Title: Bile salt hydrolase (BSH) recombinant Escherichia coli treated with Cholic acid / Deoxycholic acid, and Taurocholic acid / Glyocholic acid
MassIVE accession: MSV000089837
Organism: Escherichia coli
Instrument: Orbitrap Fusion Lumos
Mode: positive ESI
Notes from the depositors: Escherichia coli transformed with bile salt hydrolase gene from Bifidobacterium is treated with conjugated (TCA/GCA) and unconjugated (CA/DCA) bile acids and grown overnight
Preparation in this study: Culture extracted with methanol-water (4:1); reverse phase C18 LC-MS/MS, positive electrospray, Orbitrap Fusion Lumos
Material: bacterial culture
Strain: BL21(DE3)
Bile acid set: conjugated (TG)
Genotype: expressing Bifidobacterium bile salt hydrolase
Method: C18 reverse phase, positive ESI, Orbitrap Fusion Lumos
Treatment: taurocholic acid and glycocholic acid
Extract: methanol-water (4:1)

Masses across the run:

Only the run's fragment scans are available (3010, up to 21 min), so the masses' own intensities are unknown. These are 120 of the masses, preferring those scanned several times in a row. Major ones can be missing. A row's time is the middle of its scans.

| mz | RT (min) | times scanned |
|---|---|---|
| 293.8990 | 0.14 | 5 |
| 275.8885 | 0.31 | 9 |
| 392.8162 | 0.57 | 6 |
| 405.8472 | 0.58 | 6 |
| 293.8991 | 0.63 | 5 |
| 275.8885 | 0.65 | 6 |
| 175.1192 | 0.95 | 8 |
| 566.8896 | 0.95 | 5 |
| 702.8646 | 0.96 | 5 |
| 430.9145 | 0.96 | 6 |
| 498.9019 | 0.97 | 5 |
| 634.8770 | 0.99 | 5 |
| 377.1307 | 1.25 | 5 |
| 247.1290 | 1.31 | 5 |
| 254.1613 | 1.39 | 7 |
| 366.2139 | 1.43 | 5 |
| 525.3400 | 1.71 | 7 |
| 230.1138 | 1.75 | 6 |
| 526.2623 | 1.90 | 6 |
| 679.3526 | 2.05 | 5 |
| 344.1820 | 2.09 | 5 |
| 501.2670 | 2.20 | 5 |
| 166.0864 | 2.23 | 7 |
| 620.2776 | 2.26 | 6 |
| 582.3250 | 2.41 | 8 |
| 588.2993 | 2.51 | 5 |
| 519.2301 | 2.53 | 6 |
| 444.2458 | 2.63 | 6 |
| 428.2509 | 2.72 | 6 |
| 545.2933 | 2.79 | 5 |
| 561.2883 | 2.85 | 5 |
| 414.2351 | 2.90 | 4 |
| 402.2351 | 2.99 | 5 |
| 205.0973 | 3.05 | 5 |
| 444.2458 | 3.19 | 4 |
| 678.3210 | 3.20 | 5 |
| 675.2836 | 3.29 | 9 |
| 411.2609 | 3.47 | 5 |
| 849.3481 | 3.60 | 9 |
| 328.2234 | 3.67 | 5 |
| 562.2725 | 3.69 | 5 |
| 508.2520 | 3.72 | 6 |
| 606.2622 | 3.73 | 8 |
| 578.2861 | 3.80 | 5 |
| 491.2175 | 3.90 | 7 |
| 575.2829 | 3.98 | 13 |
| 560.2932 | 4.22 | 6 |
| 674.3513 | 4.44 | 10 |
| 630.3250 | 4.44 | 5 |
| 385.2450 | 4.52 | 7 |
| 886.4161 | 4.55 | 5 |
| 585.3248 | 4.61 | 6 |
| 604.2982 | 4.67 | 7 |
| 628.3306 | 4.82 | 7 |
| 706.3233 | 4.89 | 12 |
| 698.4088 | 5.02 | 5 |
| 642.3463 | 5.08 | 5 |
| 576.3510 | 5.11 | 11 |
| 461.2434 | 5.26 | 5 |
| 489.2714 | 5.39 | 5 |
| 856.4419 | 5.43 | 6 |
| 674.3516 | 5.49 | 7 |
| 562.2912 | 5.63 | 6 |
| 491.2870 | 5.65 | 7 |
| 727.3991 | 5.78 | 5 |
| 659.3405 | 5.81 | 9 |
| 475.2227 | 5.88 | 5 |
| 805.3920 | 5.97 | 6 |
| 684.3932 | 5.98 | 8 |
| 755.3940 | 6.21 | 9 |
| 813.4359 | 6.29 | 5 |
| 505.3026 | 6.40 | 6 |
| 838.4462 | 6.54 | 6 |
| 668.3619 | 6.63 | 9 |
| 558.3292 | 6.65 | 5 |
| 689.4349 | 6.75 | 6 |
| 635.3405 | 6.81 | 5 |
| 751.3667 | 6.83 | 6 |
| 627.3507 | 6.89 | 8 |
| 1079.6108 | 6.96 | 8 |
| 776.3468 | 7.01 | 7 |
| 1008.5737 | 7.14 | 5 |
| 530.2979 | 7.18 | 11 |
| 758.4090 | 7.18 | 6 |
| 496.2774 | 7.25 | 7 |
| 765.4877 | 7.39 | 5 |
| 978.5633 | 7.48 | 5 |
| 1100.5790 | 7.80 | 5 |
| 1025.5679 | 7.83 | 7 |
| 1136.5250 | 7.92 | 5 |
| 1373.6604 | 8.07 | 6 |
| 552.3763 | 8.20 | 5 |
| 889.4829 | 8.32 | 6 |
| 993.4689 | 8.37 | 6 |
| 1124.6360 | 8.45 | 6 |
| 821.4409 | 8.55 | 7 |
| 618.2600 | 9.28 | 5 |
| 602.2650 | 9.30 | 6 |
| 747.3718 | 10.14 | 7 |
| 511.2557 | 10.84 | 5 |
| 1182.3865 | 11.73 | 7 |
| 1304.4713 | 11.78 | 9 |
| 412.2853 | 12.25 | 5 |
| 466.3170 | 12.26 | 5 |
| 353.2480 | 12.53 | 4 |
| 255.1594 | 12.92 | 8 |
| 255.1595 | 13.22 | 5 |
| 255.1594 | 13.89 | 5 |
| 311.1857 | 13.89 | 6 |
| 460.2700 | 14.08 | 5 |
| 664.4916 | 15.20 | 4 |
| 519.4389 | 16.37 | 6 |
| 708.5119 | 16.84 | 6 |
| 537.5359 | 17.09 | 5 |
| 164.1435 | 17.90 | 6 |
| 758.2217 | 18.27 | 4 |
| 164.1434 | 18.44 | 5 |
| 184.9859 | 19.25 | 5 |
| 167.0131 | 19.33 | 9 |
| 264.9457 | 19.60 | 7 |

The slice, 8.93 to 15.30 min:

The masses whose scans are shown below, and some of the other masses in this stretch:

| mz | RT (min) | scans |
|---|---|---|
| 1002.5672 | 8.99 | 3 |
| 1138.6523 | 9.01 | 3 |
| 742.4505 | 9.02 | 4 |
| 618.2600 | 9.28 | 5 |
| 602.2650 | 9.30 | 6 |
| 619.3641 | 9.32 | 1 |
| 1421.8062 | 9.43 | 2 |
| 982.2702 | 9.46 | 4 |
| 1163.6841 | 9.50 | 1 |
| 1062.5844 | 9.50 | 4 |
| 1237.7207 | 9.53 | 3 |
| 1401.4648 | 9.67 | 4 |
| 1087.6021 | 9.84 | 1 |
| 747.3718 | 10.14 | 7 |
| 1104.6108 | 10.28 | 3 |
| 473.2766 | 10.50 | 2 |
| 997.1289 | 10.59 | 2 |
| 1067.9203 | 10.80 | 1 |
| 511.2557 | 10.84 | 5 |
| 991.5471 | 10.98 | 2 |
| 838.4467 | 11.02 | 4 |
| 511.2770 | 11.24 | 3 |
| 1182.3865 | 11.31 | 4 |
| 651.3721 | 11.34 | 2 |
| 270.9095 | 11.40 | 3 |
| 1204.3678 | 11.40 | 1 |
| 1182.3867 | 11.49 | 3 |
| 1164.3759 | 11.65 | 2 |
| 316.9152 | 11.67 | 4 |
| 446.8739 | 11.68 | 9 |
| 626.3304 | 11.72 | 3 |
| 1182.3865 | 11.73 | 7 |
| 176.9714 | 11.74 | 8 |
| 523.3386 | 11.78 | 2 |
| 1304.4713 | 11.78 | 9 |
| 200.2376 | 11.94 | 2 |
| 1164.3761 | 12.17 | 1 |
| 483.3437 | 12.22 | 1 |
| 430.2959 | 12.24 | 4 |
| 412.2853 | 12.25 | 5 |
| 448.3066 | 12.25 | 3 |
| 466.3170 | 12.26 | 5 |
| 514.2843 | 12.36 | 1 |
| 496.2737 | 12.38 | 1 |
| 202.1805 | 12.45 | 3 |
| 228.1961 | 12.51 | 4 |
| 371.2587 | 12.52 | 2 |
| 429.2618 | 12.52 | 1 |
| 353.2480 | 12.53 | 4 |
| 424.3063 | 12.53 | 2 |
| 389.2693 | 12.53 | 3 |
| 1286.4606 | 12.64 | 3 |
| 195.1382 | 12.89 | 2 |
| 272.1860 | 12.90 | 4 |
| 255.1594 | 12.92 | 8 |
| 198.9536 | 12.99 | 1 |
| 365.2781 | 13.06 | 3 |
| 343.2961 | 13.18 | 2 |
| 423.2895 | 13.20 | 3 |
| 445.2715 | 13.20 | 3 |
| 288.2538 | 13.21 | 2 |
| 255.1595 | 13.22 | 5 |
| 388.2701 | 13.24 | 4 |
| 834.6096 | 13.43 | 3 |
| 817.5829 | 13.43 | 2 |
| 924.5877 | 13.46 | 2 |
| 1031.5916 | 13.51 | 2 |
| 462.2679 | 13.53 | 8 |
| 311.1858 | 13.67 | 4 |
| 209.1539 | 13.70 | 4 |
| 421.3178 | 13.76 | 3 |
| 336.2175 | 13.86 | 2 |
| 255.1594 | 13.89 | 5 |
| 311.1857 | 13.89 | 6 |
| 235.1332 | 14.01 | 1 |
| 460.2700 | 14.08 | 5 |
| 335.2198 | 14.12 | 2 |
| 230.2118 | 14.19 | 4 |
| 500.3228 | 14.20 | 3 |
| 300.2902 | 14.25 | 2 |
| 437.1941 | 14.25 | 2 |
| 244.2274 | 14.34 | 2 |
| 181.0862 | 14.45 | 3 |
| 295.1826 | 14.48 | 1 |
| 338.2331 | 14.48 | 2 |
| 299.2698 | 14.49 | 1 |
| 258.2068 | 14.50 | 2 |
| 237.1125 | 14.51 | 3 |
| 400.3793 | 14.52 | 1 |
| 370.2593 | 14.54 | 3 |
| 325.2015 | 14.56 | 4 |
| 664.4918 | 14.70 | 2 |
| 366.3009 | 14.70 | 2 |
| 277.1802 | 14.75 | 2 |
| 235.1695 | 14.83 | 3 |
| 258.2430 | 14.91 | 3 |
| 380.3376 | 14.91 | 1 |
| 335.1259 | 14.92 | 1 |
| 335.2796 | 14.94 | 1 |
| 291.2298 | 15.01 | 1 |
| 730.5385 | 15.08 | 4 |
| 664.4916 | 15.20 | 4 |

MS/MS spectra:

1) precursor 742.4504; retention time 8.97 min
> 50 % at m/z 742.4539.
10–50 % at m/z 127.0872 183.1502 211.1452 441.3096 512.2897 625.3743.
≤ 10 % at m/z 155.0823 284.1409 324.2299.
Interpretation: Tentatively CCC(C)C(NC(=O)C1CCCN1C(=O)C(Cc1ccccc1)NC(=O)C1CCCN1C(=O)CN)C(=O)NC(CC(C)C)C(=O)NC(C(=O)O)C(C)C or a related isomer (C38H59N7O8, [M+H]+). (p = 0.52).
Candidates for C38H59N7O8 [M+H]+, with the chance of each: CCC(C)C(NC(=O)C1CCCN1C(=O)C(Cc1ccccc1)NC(=O)C1CCCN1C(=O)CN)C(=O)NC(CC(C)C)C(=O)NC(C(=O)O)C(C)C, p=20%; CCC(C)C(NC(=O)C(NC(=O)C1CCCN1C(=O)C(Cc1ccccc1)NC(=O)C1CCCN1C(=O)CN)C(C)CC)C(=O)NC(C(=O)O)C(C)C, p=19%; not listed, p=61%
Fragment ions: 127.0872 C6H11N2O+; 155.0823 C7H11N2O2+; 284.1409 C18H20O3+•; 441.3096 C25H39N5O2+•; 742.4539 C38H60N7O8+ precursor

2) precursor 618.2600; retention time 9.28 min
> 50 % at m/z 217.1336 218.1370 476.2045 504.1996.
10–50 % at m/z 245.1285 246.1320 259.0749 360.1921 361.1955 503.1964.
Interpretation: Likely formula C29H39N5O8S ([M+H]+, ion C29H40N5O8S+). This scan alone may not settle the call. (p = 0.91).
Candidates for C29H39N5O8S [M+H]+, with the chance of each: CS(=O)CCC(NC(=O)C1CCC(=O)N1)C(=O)N1CCCC1C(=O)NC(Cc1ccccc1)C(=O)N1CCCC1C(=O)O (in silico), p=11%; not listed, p=89%
Fragment ions: 217.1336 C13H17N2O+; 245.1285 C14H17N2O2+; 360.1921 C19H26N3O4+; 476.2045 C20H34N3O8S+ (C9H6N2 lost); 503.1964 C24H31N4O6S+ (C5H9NO2 lost); 504.1996 C27H28N4O6+•

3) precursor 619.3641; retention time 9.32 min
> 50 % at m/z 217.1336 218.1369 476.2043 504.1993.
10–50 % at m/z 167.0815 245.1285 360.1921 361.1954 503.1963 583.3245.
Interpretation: Small ions: 167.0815 C8H11N2O2+.

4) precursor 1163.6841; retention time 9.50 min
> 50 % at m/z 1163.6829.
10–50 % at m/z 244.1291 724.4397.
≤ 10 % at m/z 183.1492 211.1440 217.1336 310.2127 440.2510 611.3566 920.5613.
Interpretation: No confident match or formula.

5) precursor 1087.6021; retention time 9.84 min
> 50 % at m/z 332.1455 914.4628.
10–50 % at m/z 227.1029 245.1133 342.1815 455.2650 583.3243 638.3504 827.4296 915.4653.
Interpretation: Unknown.

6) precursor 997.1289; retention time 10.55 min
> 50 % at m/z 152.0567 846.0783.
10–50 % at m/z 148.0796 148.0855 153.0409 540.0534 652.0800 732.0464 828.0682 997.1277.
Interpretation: Best ion formula, uncertain: C29H36N12O22P3+. (p = 0.68).
Fragment ions: 152.0567 C5H6N5O+; 153.0409 C5H5N4O2+; 997.1277 C29H36N12O22P3+ precursor

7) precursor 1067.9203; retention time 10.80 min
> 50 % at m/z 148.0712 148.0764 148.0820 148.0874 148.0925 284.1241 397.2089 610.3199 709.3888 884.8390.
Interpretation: No annotation.

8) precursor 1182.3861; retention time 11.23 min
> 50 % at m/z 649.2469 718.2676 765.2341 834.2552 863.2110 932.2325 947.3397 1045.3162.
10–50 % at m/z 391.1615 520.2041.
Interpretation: No annotation.

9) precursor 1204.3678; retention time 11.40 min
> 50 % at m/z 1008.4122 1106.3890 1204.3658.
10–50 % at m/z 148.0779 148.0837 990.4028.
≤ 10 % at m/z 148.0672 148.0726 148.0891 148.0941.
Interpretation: Precursor loses H3PO4 to 1106.3890.

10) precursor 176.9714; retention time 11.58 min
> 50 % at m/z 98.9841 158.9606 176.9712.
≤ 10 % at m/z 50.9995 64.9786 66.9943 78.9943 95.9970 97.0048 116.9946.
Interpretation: Tentatively Medronic acid, O=P(O)(O)CP(=O)(O)O (CH6O6P2, [M+H]+). (p = 0.65). Class: Organic phosphonic acids and derivatives.
Candidates for CH6O6P2 [M+H]+, with the chance of each: Medronic acid, O=P(O)(O)CP(=O)(O)O, p=65%; not listed, p=35%
Fragment ions: 97.0048 CH6O3P+ (HPO3 lost); 158.9606 CH5O5P2+ (H2O lost); 176.9712 CH7O6P2+ precursor

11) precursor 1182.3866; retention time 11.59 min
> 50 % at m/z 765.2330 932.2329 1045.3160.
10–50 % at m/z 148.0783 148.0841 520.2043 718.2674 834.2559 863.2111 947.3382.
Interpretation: Unassigned.

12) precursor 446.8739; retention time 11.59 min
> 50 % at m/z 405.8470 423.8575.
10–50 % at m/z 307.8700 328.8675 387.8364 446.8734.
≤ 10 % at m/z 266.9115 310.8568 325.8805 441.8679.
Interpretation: Likely inorganic or metal-containing ion. (p = 0.80)

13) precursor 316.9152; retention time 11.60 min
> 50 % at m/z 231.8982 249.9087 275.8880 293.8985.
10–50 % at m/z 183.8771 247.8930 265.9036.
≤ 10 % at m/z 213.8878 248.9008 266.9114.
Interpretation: Likely inorganic or metal-containing ion. (p = 0.80)

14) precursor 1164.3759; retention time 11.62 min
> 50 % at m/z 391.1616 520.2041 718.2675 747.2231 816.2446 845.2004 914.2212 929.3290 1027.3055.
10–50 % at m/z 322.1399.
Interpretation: No annotation.

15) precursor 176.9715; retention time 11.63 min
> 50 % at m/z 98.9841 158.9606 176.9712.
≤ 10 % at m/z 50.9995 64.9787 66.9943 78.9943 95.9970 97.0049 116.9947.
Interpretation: Tentatively Medronic acid, O=P(O)(O)CP(=O)(O)O (CH6O6P2, [M+H]+). (p = 0.65).
Candidates for CH6O6P2 [M+H]+, with the chance of each: Medronic acid, O=P(O)(O)CP(=O)(O)O, p=65%; not listed, p=35%
Fragment ions: 97.0049 CH6O3P+ (HPO3 lost); 158.9606 CH5O5P2+ (H2O lost); 176.9712 CH7O6P2+ precursor

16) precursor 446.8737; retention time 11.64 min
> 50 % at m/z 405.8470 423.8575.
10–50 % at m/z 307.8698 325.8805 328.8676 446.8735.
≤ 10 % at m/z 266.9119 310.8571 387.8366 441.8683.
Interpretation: Likely inorganic or metal-containing ion. (p = 0.80)

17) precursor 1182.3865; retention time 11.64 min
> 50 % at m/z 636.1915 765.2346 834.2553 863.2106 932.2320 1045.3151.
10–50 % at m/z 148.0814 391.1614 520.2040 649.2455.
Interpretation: Not annotated.

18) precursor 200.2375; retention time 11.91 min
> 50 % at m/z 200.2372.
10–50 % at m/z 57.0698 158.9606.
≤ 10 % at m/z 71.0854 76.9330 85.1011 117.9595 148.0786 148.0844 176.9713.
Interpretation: The ion is C13H30N+.

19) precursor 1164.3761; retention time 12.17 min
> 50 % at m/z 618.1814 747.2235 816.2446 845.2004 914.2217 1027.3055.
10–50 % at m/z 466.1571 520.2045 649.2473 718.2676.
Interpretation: Unknown.

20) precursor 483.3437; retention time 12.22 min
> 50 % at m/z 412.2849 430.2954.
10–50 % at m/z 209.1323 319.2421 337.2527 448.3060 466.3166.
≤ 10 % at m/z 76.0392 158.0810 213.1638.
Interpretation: Tentatively glycocholic acid, CC(CCC(=O)NCC(=O)O)C1CCC2C3C(O)CC4CC(O)CCC4(C)C3CC(O)C12C (C26H43NO6, [M+NH4]+). (p = 0.69). Class: Steroids and steroid derivatives.
Candidates for C26H43NO6 [M+NH4]+, with the chance of each: glycocholic acid, CC(CCC(=O)NCC(=O)O)C1CCC2C3C(O)CC4CC(O)CCC4(C)C3CC(O)C12C, p=69%; glycohyocholic acid, CC(CCC(=O)NCC(=O)O)C1CCC2C3C(O)C(O)C4CC(O)CCC4(C)C3CCC12C, p=5%; not listed, p=26%
Fragment ions: 76.0392 C2H6NO2+; 158.0810 C7H12NO3+; 209.1323 C16H17+; 213.1638 C16H21+; 319.2421 C24H31+; 337.2527 C24H33O+; 412.2849 C26H38NO3+; 430.2954 C26H40NO4+ (2 H2O + NH3 lost); 448.3060 C26H42NO5+ (H2O + NH3 lost); 466.3166 C26H44NO6+ (NH3 lost)

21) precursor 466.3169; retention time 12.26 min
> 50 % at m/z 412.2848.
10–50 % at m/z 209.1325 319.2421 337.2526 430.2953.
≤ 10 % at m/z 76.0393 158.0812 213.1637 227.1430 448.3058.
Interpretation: Appears at about the same time as scan 20, and the two masses fit one molecule, C26H43NO6, as [M+NH4]+ there and [M+H]+ here. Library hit: glycocholic acid; C26H43NO6; [M+H]+; C1C2C(C(O)CC3CC(O)CCC32C)C2CCC(C(C)CCC(=O)NCC(=O)O)C2(C)C1O. (Lipids and lipid-like molecules > Steroids and steroid derivatives).
Fragment ions: 76.0393 C2H6NO2+; 158.0812 C7H12NO3+ (piece *C(C)CCC(=O)NCC(=O)O); 209.1325 C16H17+; 213.1637 C16H21+; 227.1430 C16H19O+; 319.2421 C24H31+; 337.2526 C24H33O+; 412.2848 C26H38NO3+ (3 H2O lost); 430.2953 C26H40NO4+ (2 H2O lost); 448.3058 C26H42NO5+ (H2O lost)

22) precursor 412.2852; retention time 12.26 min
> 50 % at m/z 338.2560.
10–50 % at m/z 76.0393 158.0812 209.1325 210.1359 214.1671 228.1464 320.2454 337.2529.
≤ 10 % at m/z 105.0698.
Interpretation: The ion is C26H38NO3+. This scan alone may not settle the call. Some main peaks are unassigned, so the spectrum may be mixed.

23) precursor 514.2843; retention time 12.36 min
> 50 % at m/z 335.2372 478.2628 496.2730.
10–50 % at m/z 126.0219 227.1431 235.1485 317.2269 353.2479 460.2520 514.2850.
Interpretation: Likely formula C26H43NO7S ([M+H]+, ion C26H44NO7S+). (p = 0.73).
Candidates for C26H43NO7S [M+H]+, with the chance of each: 7-oxo-taurodeoxycholate, CC(CCC(=O)NCCS(=O)(=O)O)C1CCC2C3C(=O)CC4CC(O)CCC4(C)C3CC(O)C12C, p=38%; CC(CCC(=O)NCCS(=O)(=O)O)C1CCC23C4C(CC(O)C12C)C1(C)CCC(O)CC1CC43O, p=4%; not listed, p=58%
Fragment ions: 126.0219 C2H8NO3S+; 227.1431 C16H19O+; 235.1485 C18H19+; 317.2269 C24H29+; 335.2372 C24H31O+; 353.2479 C24H33O2+; 460.2520 C26H38NO4S+ (3 H2O lost); 478.2628 C26H40NO5S+ (2 H2O lost); 496.2730 C26H42NO6S+ (H2O lost); 514.2850 C26H44NO7S+ precursor

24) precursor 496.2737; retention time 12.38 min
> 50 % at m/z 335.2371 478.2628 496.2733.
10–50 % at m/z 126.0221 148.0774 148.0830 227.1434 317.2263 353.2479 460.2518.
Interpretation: Elutes with scan 23, and the two masses fit one molecule, C26H43NO7S, as [M+H]+ there and [M+H-H2O]+ here. Tentatively 7-oxo-taurodeoxycholate, CC(CCC(=O)NCCS(=O)(=O)O)C1CCC2C3C(=O)CC4CC(O)CCC4(C)C3CC(O)C12C or a related isomer (C26H43NO7S, [M+H-H2O]+). (p = 0.51).
Candidates, with the chance of each: 7-oxo-taurodeoxycholate, CC(CCC(=O)NCCS(=O)(=O)O)C1CCC2C3C(=O)CC4CC(O)CCC4(C)C3CC(O)C12C as [M+H-H2O]+, p=28%; CC(CCC(=O)NCCS(=O)(=O)O)C1CCC2C3=CCC4CC(O)CCC4(C)C3CC(=O)C21C as [M+H]+ (in silico), p=9%; not listed, p=63%
Fragment ions: 126.0221 C2H8NO3S+; 227.1434 C16H19O+; 317.2263 C24H29+; 335.2371 C24H31O+; 353.2479 C24H33O2+; 460.2518 C26H38NO4S+ (2 H2O lost); 478.2628 C26H40NO5S+ (H2O lost); 496.2733 C26H42NO6S+ precursor

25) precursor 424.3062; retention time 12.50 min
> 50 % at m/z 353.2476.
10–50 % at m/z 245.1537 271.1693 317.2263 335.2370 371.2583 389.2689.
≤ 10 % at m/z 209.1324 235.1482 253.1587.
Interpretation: Tentatively 7-Ketodeoxycholic acid, CC(CCC(=O)O)C1CCC2C3C(=O)CC4CC(O)CCC4(C)C3CC(O)C12C (C24H38O5, [M+NH4]+). (p = 0.65). Class: Steroids and steroid derivatives.
Candidates for C24H38O5 [M+NH4]+, with the chance of each: 7-Ketodeoxycholic acid, CC(CCC(=O)O)C1CCC2C3C(=O)CC4CC(O)CCC4(C)C3CC(O)C12C, p=65%; not listed, p=35%
Fragment ions: 209.1324 C16H17+; 335.2370 C24H31O+; 353.2476 C24H33O2+; 371.2583 C24H35O3+ (2 H2O + NH3 lost); 389.2689 C24H37O4+ (H2O + NH3 lost)

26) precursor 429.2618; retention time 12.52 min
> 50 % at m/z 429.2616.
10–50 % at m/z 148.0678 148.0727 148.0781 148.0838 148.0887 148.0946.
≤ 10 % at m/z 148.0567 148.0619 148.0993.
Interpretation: Comes out with scan 25, and together they fit one molecule, C24H38O5, as [M+NH4]+ there and [M+Na]+ here. So this ion is probably C24H38NaO5+.

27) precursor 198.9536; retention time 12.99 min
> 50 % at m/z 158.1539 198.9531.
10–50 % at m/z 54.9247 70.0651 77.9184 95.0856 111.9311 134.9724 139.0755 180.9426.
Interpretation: Precursor loses H2O to 180.9426.

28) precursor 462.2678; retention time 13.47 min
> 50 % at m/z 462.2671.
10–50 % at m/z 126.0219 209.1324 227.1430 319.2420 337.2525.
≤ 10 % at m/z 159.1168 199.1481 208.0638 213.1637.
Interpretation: Best ion formula, uncertain: C26H40NO4S+. May be an in-source fragment. (p = 0.64).
Fragment ions: 126.0219 C2H8NO3S+; 159.1168 C12H15+; 199.1481 C15H19+; 208.0638 C7H14NO4S+; 209.1324 C16H17+; 213.1637 C16H21+; 227.1430 C16H19O+; 319.2420 C24H31+; 337.2525 C24H33O+ (C2H7NO3S lost); 462.2671 C26H40NO4S+ precursor

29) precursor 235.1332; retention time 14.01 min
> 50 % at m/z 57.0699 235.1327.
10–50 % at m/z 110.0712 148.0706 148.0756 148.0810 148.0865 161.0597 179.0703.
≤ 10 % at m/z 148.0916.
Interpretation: Best ion formula, uncertain: C14H19O3+. May be an in-source fragment. (p = 0.85).
Fragment ions: 57.0699 C4H9+ (C10H10O3 lost); 161.0597 C10H9O2+ (C4H10O lost); 179.0703 C10H11O3+ (C4H8 lost); 235.1327 C14H19O3+ precursor

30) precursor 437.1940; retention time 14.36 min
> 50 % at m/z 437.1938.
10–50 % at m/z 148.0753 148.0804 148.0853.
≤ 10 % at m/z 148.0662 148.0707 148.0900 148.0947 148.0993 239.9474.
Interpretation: The ion is C24H30NaO6+. Another ion of the same compound would help confirm this.

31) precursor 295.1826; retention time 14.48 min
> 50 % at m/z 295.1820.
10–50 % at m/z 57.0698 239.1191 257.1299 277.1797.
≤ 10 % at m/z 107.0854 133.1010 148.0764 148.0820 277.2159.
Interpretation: Precursor loses C4H8 to 239.1191. Small ions: 133.1010 C10H13+, 107.0854 C8H11+, 57.0698 C4H9+.

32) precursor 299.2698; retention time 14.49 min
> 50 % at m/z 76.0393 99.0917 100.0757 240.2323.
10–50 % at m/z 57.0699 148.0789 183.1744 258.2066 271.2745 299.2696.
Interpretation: Best ion formula, uncertain: C17H35N2O2+. (p = 0.84).
Candidates for C17H34N2O2 [M+H]+, with the chance of each: N-(5-amino-5-oxopentyl)dodecanamide, CCCCCCCCCCCC(=O)NCCCCC(N)=O, p=16%; CCCCCCCCCCCC(=O)NCCCNC(C)=O (in silico), p=6%; not listed, p=78%
Fragment ions: 57.0699 C4H9+; 76.0393 C2H6NO2+; 99.0917 C5H11N2+; 100.0757 C5H10NO+ (C12H25NO lost); 183.1744 C12H23O+ (C5H12N2O lost); 240.2323 C15H30NO+ (C2H5NO lost); 271.2745 C16H35N2O+ (CO lost); 299.2696 C17H35N2O2+ precursor

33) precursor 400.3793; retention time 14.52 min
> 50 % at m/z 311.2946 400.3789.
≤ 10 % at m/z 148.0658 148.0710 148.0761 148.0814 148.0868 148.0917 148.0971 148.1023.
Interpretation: Best ion formula, uncertain: C24H50NO3+. (p = 0.71).
Fragment ions: 311.2946 C20H39O2+ (C4H11NO lost); 400.3789 C24H50NO3+ precursor

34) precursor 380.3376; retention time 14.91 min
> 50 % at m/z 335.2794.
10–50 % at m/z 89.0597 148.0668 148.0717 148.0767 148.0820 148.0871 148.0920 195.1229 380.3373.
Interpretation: Tentatively 3,6,9,12-Tetraoxatetracosan-1-ol, CCCCCCCCCCCCOCCOCCOCCOCCO or a related isomer (C20H42O5, [M+NH4]+). This scan alone may not settle the call. (p = 0.55).
Fragment ions: 195.1229 C8H19O5+ (C12H27N lost); 335.2794 C18H39O5+ (C2H7N lost); 380.3373 C20H46NO5+ precursor

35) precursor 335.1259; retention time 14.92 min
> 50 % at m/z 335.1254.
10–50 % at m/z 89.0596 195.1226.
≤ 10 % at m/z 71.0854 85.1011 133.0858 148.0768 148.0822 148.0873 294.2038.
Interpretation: Small ions: 133.0858 C6H13O3+, 89.0596 C4H9O2+, 85.1011 C6H13+, 71.0854 C5H11+.

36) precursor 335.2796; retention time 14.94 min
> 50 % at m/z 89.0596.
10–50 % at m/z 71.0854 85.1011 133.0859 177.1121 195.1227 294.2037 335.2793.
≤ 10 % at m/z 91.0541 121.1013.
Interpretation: Tentatively 2-[2-[2-(2-decoxyethoxy)ethoxy]ethoxy]ethanol, CCCCCCCCCCOCCOCCOCCOCCO or a related isomer (C18H38O5, [M+H]+). (p = 0.65). Class: Organooxygen compounds.
Fragment ions: 71.0854 C5H11+; 85.1011 C6H13+; 91.0541 C7H7+; 121.1013 C9H13+; 195.1227 C8H19O5+ (C10H20 lost); 335.2793 C18H39O5+ precursor

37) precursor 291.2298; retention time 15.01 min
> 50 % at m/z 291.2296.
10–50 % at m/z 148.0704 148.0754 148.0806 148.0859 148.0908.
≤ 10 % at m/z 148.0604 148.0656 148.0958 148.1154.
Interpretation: The ion is C17H32NaO2+. Another ion of the same compound would help confirm this.

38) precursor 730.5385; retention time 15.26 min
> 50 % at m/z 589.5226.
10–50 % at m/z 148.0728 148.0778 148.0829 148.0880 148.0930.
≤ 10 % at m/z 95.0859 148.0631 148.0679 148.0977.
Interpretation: Best ion formula, uncertain: C40H77NO8P+.

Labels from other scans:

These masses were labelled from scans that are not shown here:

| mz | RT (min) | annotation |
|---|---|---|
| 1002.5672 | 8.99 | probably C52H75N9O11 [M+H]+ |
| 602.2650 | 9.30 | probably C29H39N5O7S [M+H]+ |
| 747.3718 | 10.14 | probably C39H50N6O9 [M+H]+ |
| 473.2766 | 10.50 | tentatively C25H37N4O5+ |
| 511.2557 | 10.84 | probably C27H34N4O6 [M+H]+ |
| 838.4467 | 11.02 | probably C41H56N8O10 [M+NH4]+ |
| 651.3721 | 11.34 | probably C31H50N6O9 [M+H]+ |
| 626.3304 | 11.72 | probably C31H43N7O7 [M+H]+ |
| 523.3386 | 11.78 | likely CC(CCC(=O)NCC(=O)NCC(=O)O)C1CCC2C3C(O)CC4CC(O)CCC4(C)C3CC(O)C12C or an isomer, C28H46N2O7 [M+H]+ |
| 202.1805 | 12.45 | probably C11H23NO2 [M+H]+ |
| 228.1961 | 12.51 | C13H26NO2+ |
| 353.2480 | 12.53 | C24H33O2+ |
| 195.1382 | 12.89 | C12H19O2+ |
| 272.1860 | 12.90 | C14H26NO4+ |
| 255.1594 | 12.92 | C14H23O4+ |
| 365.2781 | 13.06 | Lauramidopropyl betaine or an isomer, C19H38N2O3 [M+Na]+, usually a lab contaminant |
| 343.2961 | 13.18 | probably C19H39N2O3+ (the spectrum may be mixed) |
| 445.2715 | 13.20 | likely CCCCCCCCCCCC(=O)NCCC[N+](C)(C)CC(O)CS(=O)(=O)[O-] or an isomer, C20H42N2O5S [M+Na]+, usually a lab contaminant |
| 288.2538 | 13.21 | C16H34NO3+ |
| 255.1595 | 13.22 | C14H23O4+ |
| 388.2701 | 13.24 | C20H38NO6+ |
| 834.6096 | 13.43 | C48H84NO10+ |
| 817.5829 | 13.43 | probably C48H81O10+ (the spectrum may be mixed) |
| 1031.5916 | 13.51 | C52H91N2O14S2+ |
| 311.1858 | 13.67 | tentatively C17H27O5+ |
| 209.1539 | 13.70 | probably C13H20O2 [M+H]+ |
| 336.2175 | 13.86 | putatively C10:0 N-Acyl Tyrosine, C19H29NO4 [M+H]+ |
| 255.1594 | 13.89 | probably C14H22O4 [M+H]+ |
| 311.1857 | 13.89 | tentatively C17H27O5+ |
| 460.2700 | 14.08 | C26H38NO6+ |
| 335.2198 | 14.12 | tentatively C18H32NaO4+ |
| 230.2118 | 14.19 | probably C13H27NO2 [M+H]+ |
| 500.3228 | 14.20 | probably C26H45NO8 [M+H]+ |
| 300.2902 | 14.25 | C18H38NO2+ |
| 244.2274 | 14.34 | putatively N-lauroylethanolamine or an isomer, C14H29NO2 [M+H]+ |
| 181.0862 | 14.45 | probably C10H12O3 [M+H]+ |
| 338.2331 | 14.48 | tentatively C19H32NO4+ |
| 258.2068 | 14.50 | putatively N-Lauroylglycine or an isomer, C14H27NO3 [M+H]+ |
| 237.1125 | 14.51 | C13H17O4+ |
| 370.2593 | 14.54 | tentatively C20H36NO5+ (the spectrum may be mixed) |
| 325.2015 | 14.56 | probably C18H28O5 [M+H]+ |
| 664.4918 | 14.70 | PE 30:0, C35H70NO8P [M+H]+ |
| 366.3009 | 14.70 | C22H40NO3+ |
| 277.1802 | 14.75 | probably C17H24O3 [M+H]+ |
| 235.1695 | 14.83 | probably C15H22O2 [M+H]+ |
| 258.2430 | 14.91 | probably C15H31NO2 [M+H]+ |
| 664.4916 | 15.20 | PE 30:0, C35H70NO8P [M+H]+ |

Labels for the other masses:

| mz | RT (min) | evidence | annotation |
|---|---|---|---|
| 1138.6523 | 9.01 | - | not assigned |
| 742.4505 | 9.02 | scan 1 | tentatively CCC(C)C(NC(=O)C1CCCN1C(=O)C(Cc1ccccc1)NC(=O)C1CCCN1C(=O)CN)C(=O)NC(CC(C)C)C(=O)NC(C(=O)O)C(C)C or an isomer, C38H59N7O8 [M+H]+ |
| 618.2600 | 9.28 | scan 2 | probably C29H39N5O8S [M+H]+ |
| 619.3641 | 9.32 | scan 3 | not assigned |
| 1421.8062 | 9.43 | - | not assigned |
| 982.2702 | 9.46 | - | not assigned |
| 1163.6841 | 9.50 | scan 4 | not assigned |
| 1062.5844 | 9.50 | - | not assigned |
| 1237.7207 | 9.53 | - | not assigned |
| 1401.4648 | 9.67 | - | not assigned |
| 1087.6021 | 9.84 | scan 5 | not assigned |
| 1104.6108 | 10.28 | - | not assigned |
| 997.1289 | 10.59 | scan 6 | tentatively C29H36N12O22P3+ |
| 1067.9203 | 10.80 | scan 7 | not assigned |
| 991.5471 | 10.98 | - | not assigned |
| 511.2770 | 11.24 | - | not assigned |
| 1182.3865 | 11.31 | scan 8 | not assigned |
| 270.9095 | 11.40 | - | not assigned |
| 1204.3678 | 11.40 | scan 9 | not assigned |
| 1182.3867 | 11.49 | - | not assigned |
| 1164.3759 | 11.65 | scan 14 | not assigned |
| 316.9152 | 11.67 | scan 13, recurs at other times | probably an inorganic or metal-containing ion (perhaps background, or a peak's tail) |
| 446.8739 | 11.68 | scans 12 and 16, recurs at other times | probably an inorganic or metal-containing ion (perhaps background, or a peak's tail) |
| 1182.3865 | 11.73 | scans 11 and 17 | not assigned |
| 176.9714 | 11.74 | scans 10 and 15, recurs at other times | tentatively Medronic acid, CH6O6P2 [M+H]+ (perhaps background, or a peak's tail) |
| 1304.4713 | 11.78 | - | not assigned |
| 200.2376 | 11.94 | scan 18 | probably C13H30N+ |
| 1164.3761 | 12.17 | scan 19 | not assigned |
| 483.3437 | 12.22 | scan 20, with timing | probably [M+NH4]+ of the molecule that gives 466.3170 (putatively glycocholic acid) |
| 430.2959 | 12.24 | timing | probably [M+H-2H2O]+ of the molecule that gives 466.3170 (putatively glycocholic acid) |
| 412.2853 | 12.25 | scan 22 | probably C26H38NO3+ (the spectrum may be mixed) |
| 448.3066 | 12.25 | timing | probably [M+H-H2O]+ of the molecule that gives 466.3170 (putatively glycocholic acid) |
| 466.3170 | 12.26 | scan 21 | putatively glycocholic acid, C26H43NO6 [M+H]+ |
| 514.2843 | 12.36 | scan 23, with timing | probably [M+H]+ of the molecule that gives 496.2737 (tentatively 7-oxo-taurodeoxycholate or an isomer) |
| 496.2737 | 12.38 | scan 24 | tentatively 7-oxo-taurodeoxycholate or an isomer, C26H43NO7S [M+H-H2O]+ |
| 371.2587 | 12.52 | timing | probably [M+H-2H2O]+ of the molecule that gives 424.3063 (tentatively 7-Ketodeoxycholic acid) |
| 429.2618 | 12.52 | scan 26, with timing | probably [M+Na]+ of the molecule that gives 424.3063 (tentatively 7-Ketodeoxycholic acid) |
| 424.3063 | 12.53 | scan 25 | tentatively 7-Ketodeoxycholic acid, C24H38O5 [M+NH4]+ |
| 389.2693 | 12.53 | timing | probably [M+H-H2O]+ of the molecule that gives 424.3063 (tentatively 7-Ketodeoxycholic acid) |
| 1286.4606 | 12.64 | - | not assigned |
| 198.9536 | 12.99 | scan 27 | not assigned |
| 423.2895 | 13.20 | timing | probably [M+H]+ of the molecule that gives 445.2715 (C20H42N2O5S), usually a lab contaminant |
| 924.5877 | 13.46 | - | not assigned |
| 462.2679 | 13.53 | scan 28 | tentatively C26H40NO4S+ |
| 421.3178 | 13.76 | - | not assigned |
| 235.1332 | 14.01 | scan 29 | tentatively C14H19O3+ |
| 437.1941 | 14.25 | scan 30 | probably C24H30NaO6+ |
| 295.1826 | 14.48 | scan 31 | not assigned |
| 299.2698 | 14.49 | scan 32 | tentatively C17H35N2O2+ |
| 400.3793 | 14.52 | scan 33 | tentatively C24H50NO3+ |
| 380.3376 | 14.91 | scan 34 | tentatively 3,6,9,12-Tetraoxatetracosan-1-ol or an isomer, C20H42O5 [M+NH4]+, usually a lab contaminant |
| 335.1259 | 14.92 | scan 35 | not assigned |
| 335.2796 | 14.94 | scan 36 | tentatively 2-[2-[2-(2-decoxyethoxy)ethoxy]ethoxy]ethanol or an isomer, C18H38O5 [M+H]+, usually a lab contaminant |
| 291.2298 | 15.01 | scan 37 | probably C17H32NaO2+ |
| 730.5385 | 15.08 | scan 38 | tentatively C40H77NO8P+ |

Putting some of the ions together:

- At 12.26 min, 4 masses probably come from one molecule, putatively glycocholic acid (C26H43NO6): 466.3170 [M+H]+, 483.3437 [M+NH4]+, 448.3066 [M+H-H2O]+ and 430.2959 [M+H-2H2O]+.
- At 12.38 min, 2 masses probably come from one molecule, tentatively 7-oxo-taurodeoxycholate or an isomer (C26H43NO7S): 496.2737 [M+H-H2O]+ and 514.2843 [M+H]+.
- At 12.53 min, 4 masses probably come from one molecule, tentatively 7-Ketodeoxycholic acid (C24H38O5): 424.3063 [M+NH4]+, 429.2618 [M+Na]+, 389.2693 [M+H-H2O]+ and 371.2587 [M+H-2H2O]+.
- At 13.20 min, 2 masses probably come from one molecule, likely CCCCCCCCCCCC(=O)NCCC[N+](C)(C)CC(O)CS(=O)(=O)[O-] or an isomer (C20H42N2O5S), usually a lab contaminant: 445.2715 [M+Na]+ and 423.2895 [M+H]+.